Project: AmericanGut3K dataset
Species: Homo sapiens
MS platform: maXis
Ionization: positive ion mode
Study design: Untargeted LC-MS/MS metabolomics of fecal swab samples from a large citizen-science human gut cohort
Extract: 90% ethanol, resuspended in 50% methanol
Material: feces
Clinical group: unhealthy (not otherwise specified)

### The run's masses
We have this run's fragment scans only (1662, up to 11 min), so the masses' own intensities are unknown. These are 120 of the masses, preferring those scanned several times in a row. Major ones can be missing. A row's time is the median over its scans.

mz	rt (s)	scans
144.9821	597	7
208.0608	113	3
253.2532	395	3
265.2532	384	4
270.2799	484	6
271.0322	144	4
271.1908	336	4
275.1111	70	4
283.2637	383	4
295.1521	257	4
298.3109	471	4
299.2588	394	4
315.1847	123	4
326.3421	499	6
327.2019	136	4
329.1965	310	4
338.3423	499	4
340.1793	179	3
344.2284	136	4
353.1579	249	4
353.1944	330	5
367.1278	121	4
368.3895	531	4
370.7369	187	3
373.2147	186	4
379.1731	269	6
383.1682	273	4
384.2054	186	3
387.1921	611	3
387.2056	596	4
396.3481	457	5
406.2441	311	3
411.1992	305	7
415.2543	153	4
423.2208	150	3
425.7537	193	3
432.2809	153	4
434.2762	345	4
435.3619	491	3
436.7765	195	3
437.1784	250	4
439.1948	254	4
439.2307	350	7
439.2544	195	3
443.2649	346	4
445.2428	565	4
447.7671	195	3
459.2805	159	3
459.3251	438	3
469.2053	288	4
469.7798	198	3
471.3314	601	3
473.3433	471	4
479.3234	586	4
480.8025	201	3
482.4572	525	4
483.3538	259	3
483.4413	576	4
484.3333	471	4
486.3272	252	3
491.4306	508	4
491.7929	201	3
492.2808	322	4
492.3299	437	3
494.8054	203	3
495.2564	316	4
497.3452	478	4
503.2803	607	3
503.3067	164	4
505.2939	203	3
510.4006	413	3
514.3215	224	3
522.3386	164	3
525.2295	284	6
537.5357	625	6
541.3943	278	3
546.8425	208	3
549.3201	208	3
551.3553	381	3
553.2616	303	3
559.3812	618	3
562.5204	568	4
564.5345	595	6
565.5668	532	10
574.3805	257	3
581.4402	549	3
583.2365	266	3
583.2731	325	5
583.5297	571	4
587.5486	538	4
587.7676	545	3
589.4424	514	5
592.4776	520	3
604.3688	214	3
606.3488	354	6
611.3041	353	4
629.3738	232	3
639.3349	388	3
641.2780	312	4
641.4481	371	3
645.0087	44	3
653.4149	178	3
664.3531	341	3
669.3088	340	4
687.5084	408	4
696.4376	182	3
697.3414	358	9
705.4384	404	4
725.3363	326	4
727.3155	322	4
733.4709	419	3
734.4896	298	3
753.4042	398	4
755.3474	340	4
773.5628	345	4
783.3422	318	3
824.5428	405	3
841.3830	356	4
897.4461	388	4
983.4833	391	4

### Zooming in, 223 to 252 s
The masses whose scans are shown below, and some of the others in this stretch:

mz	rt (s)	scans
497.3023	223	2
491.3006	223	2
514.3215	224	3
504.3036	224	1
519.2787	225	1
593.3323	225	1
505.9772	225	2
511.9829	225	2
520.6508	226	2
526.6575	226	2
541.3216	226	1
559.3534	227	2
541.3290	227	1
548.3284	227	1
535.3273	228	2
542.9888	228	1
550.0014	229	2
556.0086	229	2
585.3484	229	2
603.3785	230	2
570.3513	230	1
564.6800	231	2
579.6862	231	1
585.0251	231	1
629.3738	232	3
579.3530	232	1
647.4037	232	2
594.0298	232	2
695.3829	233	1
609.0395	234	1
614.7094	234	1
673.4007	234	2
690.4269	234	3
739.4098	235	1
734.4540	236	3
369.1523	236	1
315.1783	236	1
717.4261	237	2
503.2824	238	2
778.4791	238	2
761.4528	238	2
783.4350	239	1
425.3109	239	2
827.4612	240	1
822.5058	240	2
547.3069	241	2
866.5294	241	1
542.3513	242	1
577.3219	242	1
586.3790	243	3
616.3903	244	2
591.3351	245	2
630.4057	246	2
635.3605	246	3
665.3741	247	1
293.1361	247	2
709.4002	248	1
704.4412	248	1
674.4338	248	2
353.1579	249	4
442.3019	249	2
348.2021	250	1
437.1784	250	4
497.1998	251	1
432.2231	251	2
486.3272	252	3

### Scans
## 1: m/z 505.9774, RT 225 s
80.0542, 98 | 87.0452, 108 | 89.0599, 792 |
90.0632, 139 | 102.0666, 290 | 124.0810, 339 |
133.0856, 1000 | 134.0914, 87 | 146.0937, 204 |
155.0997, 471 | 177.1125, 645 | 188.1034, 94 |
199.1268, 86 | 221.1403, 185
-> By mass alone: 89.0599 C4H9O2+. Commonly read as 89.0599 (polyethylene glycol unit), though other structures fit.

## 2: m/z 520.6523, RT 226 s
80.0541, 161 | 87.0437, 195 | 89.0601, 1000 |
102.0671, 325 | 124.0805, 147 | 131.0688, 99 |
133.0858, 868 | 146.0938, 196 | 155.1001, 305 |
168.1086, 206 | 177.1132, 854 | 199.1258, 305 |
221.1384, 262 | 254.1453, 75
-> By mass alone: 89.0601 C4H9O2+, 87.0437 C4H7O2+. Commonly read as 89.0601 (polyethylene glycol unit), though other structures fit.

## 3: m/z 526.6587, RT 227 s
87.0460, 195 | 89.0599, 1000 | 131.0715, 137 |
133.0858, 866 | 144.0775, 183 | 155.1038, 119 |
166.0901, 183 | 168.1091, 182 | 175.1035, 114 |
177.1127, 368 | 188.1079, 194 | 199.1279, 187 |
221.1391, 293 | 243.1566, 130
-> By mass alone: 89.0599 C4H9O2+. Commonly read as 89.0599 (polyethylene glycol unit), though other structures fit.

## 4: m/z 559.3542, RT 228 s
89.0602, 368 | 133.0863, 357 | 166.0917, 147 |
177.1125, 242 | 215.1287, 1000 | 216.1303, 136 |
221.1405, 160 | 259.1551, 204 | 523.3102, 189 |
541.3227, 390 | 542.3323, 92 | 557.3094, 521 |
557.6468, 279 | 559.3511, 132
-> By mass alone: 89.0602 C4H9O2+. Commonly read as 89.0602 (polyethylene glycol unit), though other structures fit.

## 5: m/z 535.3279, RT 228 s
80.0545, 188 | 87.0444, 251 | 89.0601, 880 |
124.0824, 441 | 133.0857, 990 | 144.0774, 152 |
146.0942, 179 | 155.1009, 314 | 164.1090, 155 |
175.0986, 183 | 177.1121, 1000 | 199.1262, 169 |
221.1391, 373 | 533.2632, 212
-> Tentative composition C30H47O8+. A better scan would help confirm this.
Peak assignments:
  87.0444 C4H7O2+

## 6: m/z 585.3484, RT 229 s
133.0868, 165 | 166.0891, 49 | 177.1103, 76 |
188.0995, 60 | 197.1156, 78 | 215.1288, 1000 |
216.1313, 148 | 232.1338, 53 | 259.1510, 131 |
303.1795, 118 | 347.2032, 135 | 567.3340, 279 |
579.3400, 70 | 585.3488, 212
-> Tentative composition C27H53O13+. A better scan would help confirm this.

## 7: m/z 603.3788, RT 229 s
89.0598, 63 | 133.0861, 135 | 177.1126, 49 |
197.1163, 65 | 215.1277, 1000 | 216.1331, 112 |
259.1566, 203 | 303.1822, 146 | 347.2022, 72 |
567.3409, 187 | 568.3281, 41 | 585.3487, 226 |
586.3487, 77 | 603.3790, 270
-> By mass alone: 89.0598 C4H9O2+.

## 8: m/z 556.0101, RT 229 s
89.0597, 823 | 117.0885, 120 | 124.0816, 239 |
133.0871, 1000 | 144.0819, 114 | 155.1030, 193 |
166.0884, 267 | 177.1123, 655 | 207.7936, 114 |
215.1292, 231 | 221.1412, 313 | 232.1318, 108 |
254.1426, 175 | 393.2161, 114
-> By mass alone: 89.0597 C4H9O2+. Commonly read as 89.0597 (polyethylene glycol unit), though other structures fit.

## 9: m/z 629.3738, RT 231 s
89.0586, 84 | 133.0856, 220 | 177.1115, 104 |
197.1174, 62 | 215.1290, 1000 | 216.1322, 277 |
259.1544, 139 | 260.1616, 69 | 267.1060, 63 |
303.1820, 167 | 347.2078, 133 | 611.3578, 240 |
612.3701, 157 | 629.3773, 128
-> Tentative composition C29H57O14+. A better scan would help confirm this.

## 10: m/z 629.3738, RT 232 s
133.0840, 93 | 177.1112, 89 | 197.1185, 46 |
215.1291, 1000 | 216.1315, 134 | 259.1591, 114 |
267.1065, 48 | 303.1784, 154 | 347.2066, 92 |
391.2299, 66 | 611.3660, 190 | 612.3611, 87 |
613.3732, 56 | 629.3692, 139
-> Tentative composition C29H57O14+. A better scan would help confirm this.

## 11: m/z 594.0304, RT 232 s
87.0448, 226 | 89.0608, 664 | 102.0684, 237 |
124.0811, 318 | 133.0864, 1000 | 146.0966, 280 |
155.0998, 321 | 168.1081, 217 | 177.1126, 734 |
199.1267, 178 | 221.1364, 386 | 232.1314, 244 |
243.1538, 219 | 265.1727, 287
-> By mass alone: 146.0966 C10H12N+, 87.0448 C4H7O2+.

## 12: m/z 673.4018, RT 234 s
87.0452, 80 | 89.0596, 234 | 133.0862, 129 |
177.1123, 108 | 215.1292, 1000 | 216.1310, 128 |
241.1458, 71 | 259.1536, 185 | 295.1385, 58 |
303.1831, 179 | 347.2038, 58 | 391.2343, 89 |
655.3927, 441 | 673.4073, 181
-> Likely formula C31H60O15 ([M+H]+, ion C31H61O15+).

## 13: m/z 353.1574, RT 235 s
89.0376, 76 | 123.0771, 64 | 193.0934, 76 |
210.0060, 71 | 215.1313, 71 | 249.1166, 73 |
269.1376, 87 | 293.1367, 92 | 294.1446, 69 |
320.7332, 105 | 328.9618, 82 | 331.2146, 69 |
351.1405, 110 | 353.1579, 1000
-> Tentative composition C16H26NaO7+. A better scan would help confirm this.

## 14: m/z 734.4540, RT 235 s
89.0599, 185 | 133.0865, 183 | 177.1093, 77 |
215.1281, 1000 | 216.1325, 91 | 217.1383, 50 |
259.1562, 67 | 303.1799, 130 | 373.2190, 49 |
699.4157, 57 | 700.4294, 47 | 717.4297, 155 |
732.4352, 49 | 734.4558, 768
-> Likely formula C33H64O16 ([M+NH4]+, ion C33H68NO16+).
Peak assignments:
  89.0599 C4H9O2+
  215.1281 C11H19O4+
  303.1799 C15H27O6+
  373.2190 C19H33O7+
  699.4157 C33H63O15+ (loss of H2O + NH3)
  717.4297 C33H65O16+ (loss of NH3)
  734.4558 C33H68NO16+ (precursor)
Ranked candidates for C33H64O16 [M+NH4]+:
  O=C(O)CCCCCCCC(=O)OCCOCCOCCOCCOCCOCCOCCOCCOCCOCCOCCOCCO (in silico), p=0.19
  none of these, p=0.81

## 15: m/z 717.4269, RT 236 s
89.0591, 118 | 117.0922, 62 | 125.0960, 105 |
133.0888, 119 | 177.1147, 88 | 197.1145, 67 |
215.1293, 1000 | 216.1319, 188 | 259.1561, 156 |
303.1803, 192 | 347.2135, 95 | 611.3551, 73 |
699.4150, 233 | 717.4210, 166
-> Comes out with scan 14, and together they fit one molecule, C33H64O16, as [M+NH4]+ there and [M+H]+ here. That would make the ion C33H65O16+.

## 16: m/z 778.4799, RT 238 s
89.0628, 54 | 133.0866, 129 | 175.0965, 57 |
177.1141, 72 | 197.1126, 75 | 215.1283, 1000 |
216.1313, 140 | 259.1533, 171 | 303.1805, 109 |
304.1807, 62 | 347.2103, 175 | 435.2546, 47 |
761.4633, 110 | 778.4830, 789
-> Likely formula C35H68O17 ([M+NH4]+, ion C35H72NO17+). A better scan would help confirm this.
Peak assignments:
  175.0965 C8H15O4+
  215.1283 C11H19O4+
  259.1533 C13H23O5+
  303.1805 C15H27O6+
  347.2103 C20H29NO4+•
  778.4830 C35H72NO17+ (precursor)
Ranked candidates for C35H68O17 [M+NH4]+:
  O=C(O)CCCCCCCC(=O)OCCOCCOCCOCCOCCOCCOCCOCCOCCOCCOCCOCCOCCO (in silico), p=0.17
  none of these, p=0.83

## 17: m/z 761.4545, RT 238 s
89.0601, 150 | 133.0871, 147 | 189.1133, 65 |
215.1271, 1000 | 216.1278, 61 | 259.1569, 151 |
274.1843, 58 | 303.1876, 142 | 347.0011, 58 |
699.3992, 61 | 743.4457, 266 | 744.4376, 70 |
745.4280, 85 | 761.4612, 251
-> Appears at about the same time as scan 16, and together they fit one molecule, C35H68O17, as [M+NH4]+ there and [M+H]+ here. So this ion is probably C35H69O17+.
Peak assignments:
  89.0601 C4H9O2+
  215.1271 C11H19O4+
Ranked candidates for C35H68O17 [M+H]+:
  O=C(O)CCCCCCCC(=O)OCCOCCOCCOCCOCCOCCOCCOCCOCCOCCOCCOCCOCCO (in silico), p=0.15
  none of these, p=0.85

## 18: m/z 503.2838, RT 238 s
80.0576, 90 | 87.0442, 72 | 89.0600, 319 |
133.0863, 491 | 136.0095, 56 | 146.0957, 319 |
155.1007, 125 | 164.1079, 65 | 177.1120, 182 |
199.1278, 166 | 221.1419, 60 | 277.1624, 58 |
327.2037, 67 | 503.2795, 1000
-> Tentative composition C23H44NaO10+. Another ion of the same compound would help confirm this.
Peak assignments:
  87.0442 C4H7O2+
  89.0600 C4H9O2+
  277.1624 C13H25O6+
  503.2795 C23H44NaO10+ (precursor)

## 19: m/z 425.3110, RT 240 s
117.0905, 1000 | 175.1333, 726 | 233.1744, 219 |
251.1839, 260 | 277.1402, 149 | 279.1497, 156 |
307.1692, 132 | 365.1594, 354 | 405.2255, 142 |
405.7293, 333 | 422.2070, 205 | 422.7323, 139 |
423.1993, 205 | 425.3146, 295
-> Tentatively PPG (7), CC(O)COC(C)COC(C)COC(C)COC(C)COC(C)COC(C)CO (C21H44O8, [M+H]+).

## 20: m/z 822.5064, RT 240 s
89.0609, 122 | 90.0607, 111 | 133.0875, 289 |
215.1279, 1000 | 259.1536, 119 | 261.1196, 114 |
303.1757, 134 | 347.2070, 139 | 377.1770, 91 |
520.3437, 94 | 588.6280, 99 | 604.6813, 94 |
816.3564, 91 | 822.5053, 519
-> Composition C37H76NO18+; not identified further. A better scan would help confirm this.
Peak assignments:
  215.1279 C11H19O4+
  259.1536 C13H23O5+
  303.1757 C22H23O+
  347.2070 C17H31O7+
  822.5053 C37H76NO18+ (precursor)

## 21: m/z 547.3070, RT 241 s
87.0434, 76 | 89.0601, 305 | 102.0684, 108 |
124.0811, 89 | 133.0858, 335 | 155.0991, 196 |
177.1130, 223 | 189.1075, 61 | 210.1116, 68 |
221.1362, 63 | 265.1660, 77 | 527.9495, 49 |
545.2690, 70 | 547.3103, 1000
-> Tentative composition C27H47O11+. A better scan would help confirm this.

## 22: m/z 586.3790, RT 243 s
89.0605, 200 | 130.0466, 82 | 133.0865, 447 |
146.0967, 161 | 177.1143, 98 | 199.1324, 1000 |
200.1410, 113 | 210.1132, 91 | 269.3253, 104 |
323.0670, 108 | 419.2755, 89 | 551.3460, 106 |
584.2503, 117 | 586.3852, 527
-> By mass alone: 146.0967 C10H12N+, 89.0605 C4H9O2+. Commonly read as 89.0605 (polyethylene glycol unit), though other structures fit.

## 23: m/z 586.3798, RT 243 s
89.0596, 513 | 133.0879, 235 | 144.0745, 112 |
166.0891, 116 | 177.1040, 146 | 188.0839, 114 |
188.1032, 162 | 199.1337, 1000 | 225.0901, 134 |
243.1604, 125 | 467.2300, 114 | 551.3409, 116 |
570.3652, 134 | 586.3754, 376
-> Tentative composition C27H56NO12+. A better scan would help confirm this.
Peak assignments:
  89.0596 C4H9O2+
  188.0839 C12H12O2+•
  199.1337 C11H19O3+
  225.0901 C15H13O2+
  243.1604 C16H21NO+•
  551.3409 C27H51O11+ (loss of H2O + NH3)
  586.3754 C27H56NO12+ (precursor)

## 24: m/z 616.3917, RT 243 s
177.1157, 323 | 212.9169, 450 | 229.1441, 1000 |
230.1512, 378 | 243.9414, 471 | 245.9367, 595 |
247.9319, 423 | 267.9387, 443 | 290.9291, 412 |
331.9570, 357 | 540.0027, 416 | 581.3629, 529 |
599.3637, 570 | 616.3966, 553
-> Precursor loses NH3 to 599.3637.

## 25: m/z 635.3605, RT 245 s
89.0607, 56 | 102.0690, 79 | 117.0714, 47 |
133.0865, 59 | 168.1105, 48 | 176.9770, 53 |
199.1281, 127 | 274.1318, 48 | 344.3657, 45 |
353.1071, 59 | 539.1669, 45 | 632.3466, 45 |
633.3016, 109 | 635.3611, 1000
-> Tentative composition C29H56NaO13+. Another ion of the same compound would help confirm this.

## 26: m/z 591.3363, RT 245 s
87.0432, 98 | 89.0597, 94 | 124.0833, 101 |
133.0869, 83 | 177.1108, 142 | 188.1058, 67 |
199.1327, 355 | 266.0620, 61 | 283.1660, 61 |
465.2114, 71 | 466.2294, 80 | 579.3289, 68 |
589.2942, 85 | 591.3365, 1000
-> Tentative composition C29H51O12+. A better scan would help confirm this.

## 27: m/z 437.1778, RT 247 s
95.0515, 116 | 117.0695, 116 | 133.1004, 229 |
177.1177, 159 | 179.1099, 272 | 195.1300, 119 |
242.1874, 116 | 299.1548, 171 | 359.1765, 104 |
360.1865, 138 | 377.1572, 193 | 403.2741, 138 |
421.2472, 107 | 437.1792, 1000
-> Tentative composition C20H30NaO9+. A better scan would help confirm this.

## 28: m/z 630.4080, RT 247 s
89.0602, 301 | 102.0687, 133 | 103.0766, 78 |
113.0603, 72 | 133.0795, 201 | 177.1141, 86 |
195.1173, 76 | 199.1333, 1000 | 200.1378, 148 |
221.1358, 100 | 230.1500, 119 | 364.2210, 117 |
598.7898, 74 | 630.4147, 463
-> Likely formula C29H56O13 ([M+NH4]+, ion C29H60NO13+). A better scan would help confirm this.
Peak assignments:
  89.0602 C4H9O2+
  113.0603 C6H9O2+
  195.1173 C15H15+
  199.1333 C11H19O3+

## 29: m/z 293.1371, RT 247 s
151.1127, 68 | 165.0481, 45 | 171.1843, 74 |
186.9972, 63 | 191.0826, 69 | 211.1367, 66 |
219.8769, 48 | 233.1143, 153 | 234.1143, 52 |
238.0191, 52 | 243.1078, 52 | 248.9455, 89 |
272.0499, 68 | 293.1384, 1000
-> Precursor loses C2H4O2 to 233.1143.

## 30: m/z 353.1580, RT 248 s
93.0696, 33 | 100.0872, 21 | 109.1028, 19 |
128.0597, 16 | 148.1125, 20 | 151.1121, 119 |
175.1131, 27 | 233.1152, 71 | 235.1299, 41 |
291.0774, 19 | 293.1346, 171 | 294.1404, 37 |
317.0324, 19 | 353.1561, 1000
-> Tentative composition C16H26NaO7+.
Peak assignments:
  93.0696 C7H9+
  151.1121 C10H15O+
  235.1299 C12H20NaO3+
  293.1346 C14H22NaO5+ (loss of C2H4O2)
  353.1561 C16H26NaO7+ (precursor)

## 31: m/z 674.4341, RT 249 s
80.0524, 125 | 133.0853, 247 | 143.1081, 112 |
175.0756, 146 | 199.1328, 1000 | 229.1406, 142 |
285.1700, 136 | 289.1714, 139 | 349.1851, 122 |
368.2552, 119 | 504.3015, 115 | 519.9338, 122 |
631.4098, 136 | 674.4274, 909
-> Tentative composition C31H64NO14+. A better scan would help confirm this.
Peak assignments:
  175.0756 C11H11O2+
  199.1328 C11H19O3+
  285.1700 C15H25O5+
  349.1851 C16H29O8+
  368.2552 C21H36O5+•
  504.3015 C21H46NO12+
  674.4274 C31H64NO14+ (precursor)

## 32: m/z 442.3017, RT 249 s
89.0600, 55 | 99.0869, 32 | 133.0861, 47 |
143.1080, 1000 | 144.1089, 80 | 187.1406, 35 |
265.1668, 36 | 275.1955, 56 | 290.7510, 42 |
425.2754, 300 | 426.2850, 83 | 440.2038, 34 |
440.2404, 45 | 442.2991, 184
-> Tentative composition C20H44NO9+. Another ion of the same compound would help confirm this.

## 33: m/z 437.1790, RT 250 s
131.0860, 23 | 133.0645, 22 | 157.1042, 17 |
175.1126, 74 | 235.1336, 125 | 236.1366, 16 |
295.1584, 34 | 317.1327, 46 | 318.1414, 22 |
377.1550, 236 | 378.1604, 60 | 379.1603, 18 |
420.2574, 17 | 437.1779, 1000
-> Likely formula C20H30O9 ([M+Na]+, ion C20H30NaO9+). A better scan would help confirm this.
Peak assignments:
  131.0860 C10H11+
  133.0645 C9H9O+
  235.1336 C14H19O3+
  377.1550 C18H26NaO7+ (loss of C2H4O2)
  437.1779 C20H30NaO9+ (precursor)
Ranked candidates for C20H30O9 [M+Na]+:
  C=C(CCOC(C)=O)CC1CC(OC(C)=O)C(OC(C)=O)C(CCOC(C)=O)O1, p=0.06
  C=CC(CC(COC(C)=O)OC(C)=O)OC(C=C)CC(COC(C)=O)OC(C)=O, p=0.04
  none of these, p=0.90

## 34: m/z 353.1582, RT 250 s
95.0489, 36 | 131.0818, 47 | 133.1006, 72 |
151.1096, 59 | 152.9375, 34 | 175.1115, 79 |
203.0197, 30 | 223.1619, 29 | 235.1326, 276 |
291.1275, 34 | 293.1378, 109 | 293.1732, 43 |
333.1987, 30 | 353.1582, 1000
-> Tentative composition C16H26NaO7+. A better scan would help confirm this.
Peak assignments:
  95.0489 C6H7O+
  151.1096 C8H16NaO+
  175.1115 C12H15O+
  235.1326 C14H19O3+
  293.1378 C16H21O5+
  353.1582 C16H26NaO7+ (precursor)

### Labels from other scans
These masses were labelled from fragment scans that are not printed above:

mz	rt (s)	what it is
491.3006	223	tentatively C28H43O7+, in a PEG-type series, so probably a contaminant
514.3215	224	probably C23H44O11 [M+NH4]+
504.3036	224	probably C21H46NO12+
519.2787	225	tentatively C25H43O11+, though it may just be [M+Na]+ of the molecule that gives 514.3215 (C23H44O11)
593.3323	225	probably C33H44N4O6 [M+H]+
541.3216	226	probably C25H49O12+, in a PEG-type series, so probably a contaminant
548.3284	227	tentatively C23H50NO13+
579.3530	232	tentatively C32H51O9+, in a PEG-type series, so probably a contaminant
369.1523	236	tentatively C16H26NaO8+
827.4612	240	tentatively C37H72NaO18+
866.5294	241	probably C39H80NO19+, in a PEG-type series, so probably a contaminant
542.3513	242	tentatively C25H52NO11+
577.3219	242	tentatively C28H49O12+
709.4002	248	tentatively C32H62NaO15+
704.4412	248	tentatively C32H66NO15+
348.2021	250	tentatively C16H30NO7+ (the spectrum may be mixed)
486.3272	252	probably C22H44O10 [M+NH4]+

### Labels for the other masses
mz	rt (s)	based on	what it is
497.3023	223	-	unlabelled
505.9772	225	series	likely a PEG-type polymer or detergent, one of a series 44.026 Da apart in neutral mass
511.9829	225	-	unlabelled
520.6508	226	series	likely a PEG-type polymer or detergent, one of a series 44.026 Da apart in neutral mass
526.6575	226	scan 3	unlabelled
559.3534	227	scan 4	unlabelled
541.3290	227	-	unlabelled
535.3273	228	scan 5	tentatively C30H47O8+, in a PEG-type series, so probably a contaminant
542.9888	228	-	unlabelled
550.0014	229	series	likely a PEG-type polymer or detergent, one of a series 44.026 Da apart in neutral mass
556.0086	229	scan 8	unlabelled
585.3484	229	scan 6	tentatively C27H53O13+, in a PEG-type series, so probably a contaminant
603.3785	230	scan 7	unlabelled
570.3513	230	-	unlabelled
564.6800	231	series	likely a PEG-type polymer or detergent, one of a series 44.026 Da apart in neutral mass
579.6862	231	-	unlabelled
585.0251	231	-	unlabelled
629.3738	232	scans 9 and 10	tentatively C29H57O14+, in a PEG-type series, so probably a contaminant
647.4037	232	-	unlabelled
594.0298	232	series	likely a PEG-type polymer or detergent, one of a series 44.026 Da apart in neutral mass
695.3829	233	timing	probably [M+Na]+ of the molecule that gives 673.4007 (C31H60O15), in a PEG-type series, so probably a contaminant
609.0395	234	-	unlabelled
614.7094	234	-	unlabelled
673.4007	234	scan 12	probably C31H60O15 [M+H]+, in a PEG-type series, so probably a contaminant
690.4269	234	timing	probably [M+NH4]+ of the molecule that gives 673.4007 (C31H60O15), in a PEG-type series, so probably a contaminant
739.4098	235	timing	probably [M+Na]+ of the molecule that gives 734.4540 (C33H64O16), in a PEG-type series, so probably a contaminant
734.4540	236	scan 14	probably C33H64O16 [M+NH4]+, in a PEG-type series, so probably a contaminant
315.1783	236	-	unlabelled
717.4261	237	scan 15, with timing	probably [M+H]+ of the molecule that gives 734.4540 (C33H64O16), in a PEG-type series, so probably a contaminant
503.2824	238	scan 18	tentatively C23H44NaO10+
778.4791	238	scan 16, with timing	probably [M+NH4]+ of the molecule that gives 761.4528 (C35H68O17), in a PEG-type series, so probably a contaminant
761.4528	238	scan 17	probably C35H68O17 [M+H]+, in a PEG-type series, so probably a contaminant
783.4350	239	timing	probably [M+Na]+ of the molecule that gives 761.4528 (C35H68O17), in a PEG-type series, so probably a contaminant
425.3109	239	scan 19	tentatively PPG (7), C21H44O8 [M+H]+, usually a lab contaminant
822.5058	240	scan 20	probably C37H76NO18+, in a PEG-type series, so probably a contaminant
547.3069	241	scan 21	tentatively C27H47O11+
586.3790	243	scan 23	tentatively C27H56NO12+
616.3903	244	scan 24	unlabelled
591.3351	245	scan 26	tentatively C29H51O12+
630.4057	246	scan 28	probably C29H56O13 [M+NH4]+
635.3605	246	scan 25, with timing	probably [M+Na]+ of the molecule that gives 630.4057 (C29H56O13)
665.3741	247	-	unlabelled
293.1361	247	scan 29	unlabelled
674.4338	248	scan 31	tentatively C31H64NO14+
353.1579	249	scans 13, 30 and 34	tentatively C16H26NaO7+
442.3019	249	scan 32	tentatively C20H44NO9+
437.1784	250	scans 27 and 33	probably C20H30O9 [M+Na]+
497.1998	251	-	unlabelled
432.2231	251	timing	probably [M+NH4]+ of the molecule that gives 437.1784 (C20H30O9)

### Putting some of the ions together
- At 234 s, 3 masses probably come from one molecule, C31H60O15, in a PEG-type series, so probably a contaminant: 673.4007 [M+H]+, 695.3829 [M+Na]+ and 690.4269 [M+NH4]+.
- At 236 s, 3 masses probably come from one molecule, C33H64O16, in a PEG-type series, so probably a contaminant: 734.4540 [M+NH4]+, 717.4261 [M+H]+ and 739.4098 [M+Na]+.
- At 238 s, 3 masses probably come from one molecule, C35H68O17, in a PEG-type series, so probably a contaminant: 761.4528 [M+H]+, 783.4350 [M+Na]+ and 778.4791 [M+NH4]+.
- At 246 s, 2 masses probably come from one molecule, C29H56O13: 630.4057 [M+NH4]+ and 635.3605 [M+Na]+.
- At 250 s, 2 masses probably come from one molecule, C20H30O9: 437.1784 [M+Na]+ and 432.2231 [M+NH4]+.